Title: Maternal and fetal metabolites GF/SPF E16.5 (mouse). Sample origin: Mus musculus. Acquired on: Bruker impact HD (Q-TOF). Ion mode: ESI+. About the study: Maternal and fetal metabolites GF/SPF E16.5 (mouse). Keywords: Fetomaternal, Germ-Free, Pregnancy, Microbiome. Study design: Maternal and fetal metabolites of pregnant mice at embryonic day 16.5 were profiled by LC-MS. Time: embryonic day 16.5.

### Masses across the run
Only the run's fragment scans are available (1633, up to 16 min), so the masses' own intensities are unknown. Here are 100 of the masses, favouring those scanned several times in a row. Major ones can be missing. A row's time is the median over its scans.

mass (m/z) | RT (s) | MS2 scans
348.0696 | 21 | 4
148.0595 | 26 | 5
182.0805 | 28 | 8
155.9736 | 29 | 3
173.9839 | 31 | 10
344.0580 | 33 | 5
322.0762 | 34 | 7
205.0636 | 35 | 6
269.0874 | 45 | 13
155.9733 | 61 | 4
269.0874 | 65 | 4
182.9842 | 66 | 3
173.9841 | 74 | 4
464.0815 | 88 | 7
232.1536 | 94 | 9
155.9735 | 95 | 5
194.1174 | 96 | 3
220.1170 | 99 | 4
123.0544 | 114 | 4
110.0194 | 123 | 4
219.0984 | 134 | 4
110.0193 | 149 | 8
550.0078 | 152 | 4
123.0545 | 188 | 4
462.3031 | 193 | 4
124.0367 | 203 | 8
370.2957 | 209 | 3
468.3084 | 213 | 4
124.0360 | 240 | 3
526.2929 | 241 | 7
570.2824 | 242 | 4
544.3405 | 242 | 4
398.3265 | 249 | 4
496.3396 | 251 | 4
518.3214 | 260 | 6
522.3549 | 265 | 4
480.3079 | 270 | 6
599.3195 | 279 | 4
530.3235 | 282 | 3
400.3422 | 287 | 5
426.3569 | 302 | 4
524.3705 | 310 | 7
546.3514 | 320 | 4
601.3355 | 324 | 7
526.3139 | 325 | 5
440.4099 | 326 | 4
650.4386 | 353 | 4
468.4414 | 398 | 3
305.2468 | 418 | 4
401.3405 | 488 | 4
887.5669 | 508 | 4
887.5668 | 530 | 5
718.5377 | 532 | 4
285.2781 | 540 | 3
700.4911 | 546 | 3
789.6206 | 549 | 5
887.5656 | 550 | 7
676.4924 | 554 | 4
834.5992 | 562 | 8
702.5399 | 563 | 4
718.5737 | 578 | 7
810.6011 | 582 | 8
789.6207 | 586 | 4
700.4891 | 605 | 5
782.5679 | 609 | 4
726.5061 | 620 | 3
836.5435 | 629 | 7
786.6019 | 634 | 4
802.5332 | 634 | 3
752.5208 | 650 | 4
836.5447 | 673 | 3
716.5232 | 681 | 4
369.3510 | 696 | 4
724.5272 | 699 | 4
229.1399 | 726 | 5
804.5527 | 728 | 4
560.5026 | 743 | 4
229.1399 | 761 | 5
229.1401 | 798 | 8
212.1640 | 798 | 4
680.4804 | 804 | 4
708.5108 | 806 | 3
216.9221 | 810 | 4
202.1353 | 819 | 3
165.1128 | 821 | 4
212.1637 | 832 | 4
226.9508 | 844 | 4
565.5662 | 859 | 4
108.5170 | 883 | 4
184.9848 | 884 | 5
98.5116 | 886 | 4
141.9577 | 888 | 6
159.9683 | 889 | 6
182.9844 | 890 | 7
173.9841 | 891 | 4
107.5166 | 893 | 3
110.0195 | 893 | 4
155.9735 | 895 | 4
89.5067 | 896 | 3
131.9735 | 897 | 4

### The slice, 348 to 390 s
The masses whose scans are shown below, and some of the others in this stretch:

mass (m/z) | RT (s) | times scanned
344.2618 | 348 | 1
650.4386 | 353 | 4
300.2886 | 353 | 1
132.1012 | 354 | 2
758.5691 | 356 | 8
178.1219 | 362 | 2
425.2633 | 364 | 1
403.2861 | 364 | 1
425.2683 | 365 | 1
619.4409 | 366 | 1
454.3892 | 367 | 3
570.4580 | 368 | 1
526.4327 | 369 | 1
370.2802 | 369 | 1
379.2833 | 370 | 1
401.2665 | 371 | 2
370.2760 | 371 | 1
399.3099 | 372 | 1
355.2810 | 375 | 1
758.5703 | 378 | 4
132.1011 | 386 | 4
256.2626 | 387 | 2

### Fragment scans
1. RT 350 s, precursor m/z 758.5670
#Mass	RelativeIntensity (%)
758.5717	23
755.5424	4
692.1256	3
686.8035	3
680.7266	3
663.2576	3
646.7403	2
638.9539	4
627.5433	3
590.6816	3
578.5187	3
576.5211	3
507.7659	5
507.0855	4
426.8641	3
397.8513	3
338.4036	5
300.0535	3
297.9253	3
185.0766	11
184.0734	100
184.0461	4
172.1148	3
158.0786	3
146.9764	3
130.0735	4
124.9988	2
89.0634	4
C42H81NO8P+; most likely C42H80NO8P as [M+H]+. No structure assigned. Likely class: Glycerophospholipids.

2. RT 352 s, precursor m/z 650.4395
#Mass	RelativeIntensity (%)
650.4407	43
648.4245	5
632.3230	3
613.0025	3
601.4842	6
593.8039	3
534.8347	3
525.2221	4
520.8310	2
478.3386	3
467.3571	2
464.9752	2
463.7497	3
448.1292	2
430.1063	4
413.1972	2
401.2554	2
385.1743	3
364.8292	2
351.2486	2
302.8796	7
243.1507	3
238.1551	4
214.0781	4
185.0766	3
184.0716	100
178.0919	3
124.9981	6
Probably PC 25:1;O, C33H64NO9P, as [M+H]+.

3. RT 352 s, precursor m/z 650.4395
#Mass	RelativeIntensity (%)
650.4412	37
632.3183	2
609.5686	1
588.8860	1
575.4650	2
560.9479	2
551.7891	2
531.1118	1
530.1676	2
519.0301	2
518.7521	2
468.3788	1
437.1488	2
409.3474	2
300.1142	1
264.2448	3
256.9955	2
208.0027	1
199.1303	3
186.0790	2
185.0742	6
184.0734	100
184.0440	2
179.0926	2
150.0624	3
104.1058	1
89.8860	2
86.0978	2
Tentatively the lipid PC 25:1;O (C33H64NO9P, [M+H]+). This scan alone may not settle the call.

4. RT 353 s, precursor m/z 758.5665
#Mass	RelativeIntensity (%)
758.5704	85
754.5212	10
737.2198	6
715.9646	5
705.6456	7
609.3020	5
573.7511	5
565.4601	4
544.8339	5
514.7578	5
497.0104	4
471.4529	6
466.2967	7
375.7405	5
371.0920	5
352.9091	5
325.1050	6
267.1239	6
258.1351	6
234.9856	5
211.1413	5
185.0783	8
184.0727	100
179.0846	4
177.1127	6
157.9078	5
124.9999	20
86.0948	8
PC 34:2, C42H80NO8P, [M+H]+; phosphatidylcholine by its class-specific fragments. Only the total of carbons and double bonds is known.

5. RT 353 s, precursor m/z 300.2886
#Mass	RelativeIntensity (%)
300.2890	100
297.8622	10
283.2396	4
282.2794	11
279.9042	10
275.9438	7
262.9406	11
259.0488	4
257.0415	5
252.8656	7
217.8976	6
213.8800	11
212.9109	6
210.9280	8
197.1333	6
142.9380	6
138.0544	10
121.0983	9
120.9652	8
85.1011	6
Ion formula probably C18H38NO2+.

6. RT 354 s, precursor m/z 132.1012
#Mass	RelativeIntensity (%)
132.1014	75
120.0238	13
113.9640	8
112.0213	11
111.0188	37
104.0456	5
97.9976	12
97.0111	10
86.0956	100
C6H14NO2+; most likely C6H13NO2 as [M+H]+. No structure assigned. Likely class: Carboxylic acids and derivatives.
Possible structures for C6H13NO2 [M+H]+ (probability):
  0.31 Leucine, CC(C)CC(N)C(=O)O
  0.08 Isoleucine, CCC(C)C(N)C(=O)O
  0.61 none of these

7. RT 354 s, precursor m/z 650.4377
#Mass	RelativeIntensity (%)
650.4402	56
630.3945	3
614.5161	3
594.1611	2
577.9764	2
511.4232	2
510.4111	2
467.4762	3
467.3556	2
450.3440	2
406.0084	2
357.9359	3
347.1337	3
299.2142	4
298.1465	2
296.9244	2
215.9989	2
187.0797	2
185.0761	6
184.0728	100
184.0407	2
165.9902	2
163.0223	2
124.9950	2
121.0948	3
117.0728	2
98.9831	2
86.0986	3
Tentatively the lipid PC 25:1;O (C33H64NO9P, [M+H]+).

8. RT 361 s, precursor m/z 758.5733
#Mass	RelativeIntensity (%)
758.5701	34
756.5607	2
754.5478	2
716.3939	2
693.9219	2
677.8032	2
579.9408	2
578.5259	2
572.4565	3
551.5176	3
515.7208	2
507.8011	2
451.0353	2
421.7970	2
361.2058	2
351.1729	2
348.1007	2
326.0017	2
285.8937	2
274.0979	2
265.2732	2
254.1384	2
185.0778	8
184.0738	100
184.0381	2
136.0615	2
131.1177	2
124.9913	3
Ion formula C42H81NO8P+; adduct and structure open. This scan alone may not settle the call.

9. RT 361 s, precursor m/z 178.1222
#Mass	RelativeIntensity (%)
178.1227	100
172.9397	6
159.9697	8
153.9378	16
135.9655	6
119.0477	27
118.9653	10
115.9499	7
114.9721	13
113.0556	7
Neutral losses: C3H9N to 119.0477. Ion formula probably C11H16NO+.

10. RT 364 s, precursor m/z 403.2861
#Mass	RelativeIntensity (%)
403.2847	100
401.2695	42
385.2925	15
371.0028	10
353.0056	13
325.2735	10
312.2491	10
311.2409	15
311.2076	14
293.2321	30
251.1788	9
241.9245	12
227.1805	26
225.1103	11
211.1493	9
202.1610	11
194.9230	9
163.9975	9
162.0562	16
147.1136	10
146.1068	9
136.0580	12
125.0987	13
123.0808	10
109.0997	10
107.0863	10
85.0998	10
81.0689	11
Ion formula probably C25H39O4+. This scan alone may not settle the call.

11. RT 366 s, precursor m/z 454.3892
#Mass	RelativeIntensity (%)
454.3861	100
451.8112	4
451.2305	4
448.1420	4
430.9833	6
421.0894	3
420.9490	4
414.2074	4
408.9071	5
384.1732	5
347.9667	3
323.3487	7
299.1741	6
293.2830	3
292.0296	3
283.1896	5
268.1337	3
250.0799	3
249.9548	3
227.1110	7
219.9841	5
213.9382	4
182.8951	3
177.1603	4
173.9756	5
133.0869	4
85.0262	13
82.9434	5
Ion formula probably C27H52NO4+. This scan alone may not settle the call.

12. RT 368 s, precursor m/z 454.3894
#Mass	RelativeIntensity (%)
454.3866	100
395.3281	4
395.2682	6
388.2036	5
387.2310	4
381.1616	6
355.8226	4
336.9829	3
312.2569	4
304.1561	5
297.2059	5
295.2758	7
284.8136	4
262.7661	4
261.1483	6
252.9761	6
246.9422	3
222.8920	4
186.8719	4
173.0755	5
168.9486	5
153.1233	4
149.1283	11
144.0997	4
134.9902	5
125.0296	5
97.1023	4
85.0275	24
Ion formula probably C27H52NO4+. This scan alone may not settle the call.

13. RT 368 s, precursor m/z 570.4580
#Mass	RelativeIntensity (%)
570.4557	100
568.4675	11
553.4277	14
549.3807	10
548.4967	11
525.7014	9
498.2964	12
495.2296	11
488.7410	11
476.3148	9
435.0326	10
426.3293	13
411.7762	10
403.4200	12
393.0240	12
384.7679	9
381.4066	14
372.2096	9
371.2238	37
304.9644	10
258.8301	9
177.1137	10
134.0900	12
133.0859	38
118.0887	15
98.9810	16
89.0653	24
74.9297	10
Neutral losses: NH3 to 553.4277. Low-mass fragments fit 133.0859 C6H13O3+. Commonly read as 133.0859 (polyethylene glycol unit), though other structures fit.

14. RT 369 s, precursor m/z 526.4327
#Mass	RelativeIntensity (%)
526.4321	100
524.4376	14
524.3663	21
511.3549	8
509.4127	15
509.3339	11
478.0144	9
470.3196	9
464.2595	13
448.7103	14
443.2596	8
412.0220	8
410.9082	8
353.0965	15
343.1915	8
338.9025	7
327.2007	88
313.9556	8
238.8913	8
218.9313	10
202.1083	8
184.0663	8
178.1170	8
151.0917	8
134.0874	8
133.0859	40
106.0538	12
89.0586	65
Low-mass fragments fit 133.0859 C6H13O3+, 89.0586 C4H9O2+. Commonly read as 133.0859 (polyethylene glycol unit), 89.0586 (polyethylene glycol unit), though other structures fit.

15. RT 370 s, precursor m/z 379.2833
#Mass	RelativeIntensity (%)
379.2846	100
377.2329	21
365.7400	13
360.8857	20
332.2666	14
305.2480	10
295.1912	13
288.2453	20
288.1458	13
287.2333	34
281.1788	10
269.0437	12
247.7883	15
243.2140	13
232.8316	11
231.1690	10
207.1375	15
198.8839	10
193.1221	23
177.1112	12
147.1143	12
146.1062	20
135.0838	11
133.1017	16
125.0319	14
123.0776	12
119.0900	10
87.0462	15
Ion formula probably C23H39O4+. Much of the strong signal is not assigned to this ion.

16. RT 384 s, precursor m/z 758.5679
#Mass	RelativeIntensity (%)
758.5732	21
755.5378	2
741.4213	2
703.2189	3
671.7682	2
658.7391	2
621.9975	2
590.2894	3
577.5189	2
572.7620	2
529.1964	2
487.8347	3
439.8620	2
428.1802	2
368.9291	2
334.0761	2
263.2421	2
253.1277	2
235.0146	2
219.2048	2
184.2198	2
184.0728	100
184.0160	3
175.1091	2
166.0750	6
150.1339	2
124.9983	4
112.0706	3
phosphatidylcholine; PC 34:2; C42H80NO8P; [M+H]+.

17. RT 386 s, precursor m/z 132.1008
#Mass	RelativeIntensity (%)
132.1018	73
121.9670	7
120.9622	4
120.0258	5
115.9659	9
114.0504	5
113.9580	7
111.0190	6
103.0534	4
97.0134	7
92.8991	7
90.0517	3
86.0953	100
Neutral losses: CH2O2 to 86.0953. Low-mass fragments fit 86.0953 C5H12N+. Commonly read as 86.0953 (leucine or isoleucine immonium), though other structures fit.

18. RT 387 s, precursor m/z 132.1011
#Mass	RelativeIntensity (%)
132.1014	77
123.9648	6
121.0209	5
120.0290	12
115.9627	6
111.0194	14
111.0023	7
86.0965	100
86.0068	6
Neutral losses: CH2O2 to 86.0965. C6H14NO2+; most likely C6H13NO2 as [M+H]+. No structure assigned. This scan alone may not settle the call.
Possible structures for C6H13NO2 [M+H]+ (probability):
  0.24 Isoleucine, CCC(C)C(N)C(=O)O
  0.03 Leucine, CC(C)CC(N)C(=O)O
  0.73 none of these

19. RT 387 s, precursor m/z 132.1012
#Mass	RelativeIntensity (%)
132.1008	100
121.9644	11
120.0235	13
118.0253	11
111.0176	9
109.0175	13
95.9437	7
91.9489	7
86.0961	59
Neutral losses: CH2O2 to 86.0961. Ion formula C6H14NO2+; adduct and structure open. This scan alone may not settle the call.

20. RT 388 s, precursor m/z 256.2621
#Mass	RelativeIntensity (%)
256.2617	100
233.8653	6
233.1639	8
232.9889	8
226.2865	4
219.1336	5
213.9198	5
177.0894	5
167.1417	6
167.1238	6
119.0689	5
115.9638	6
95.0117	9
Ion formula probably C16H34NO+. This scan alone may not settle the call.

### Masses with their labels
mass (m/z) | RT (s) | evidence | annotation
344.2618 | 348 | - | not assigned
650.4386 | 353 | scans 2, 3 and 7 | likely PC 25:1;O, C33H64NO9P [M+H]+
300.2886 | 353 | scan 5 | tentatively C18H38NO2+
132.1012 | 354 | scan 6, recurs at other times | probably C6H13NO2 [M+H]+ (perhaps background, or a peak's tail)
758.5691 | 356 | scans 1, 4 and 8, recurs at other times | PC 34:2, C42H80NO8P [M+H]+ (perhaps background, or a peak's tail)
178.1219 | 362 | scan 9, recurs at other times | tentatively C11H16NO+ (perhaps background, or a peak's tail)
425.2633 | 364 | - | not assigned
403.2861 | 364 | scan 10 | tentatively C25H39O4+
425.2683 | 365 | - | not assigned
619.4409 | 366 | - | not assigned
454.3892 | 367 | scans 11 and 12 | tentatively C27H52NO4+
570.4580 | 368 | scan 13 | not assigned
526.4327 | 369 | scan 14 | not assigned
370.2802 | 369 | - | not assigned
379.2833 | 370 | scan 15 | tentatively C23H39O4+ (the spectrum may be mixed)
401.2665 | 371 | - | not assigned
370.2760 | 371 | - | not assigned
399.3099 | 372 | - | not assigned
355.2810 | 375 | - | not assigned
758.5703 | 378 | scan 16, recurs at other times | PC 34:2, C42H80NO8P [M+H]+ (perhaps background, or a peak's tail)
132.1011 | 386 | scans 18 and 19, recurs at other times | probably C6H13NO2 [M+H]+ (perhaps background, or a peak's tail)
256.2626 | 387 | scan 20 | tentatively C16H34NO+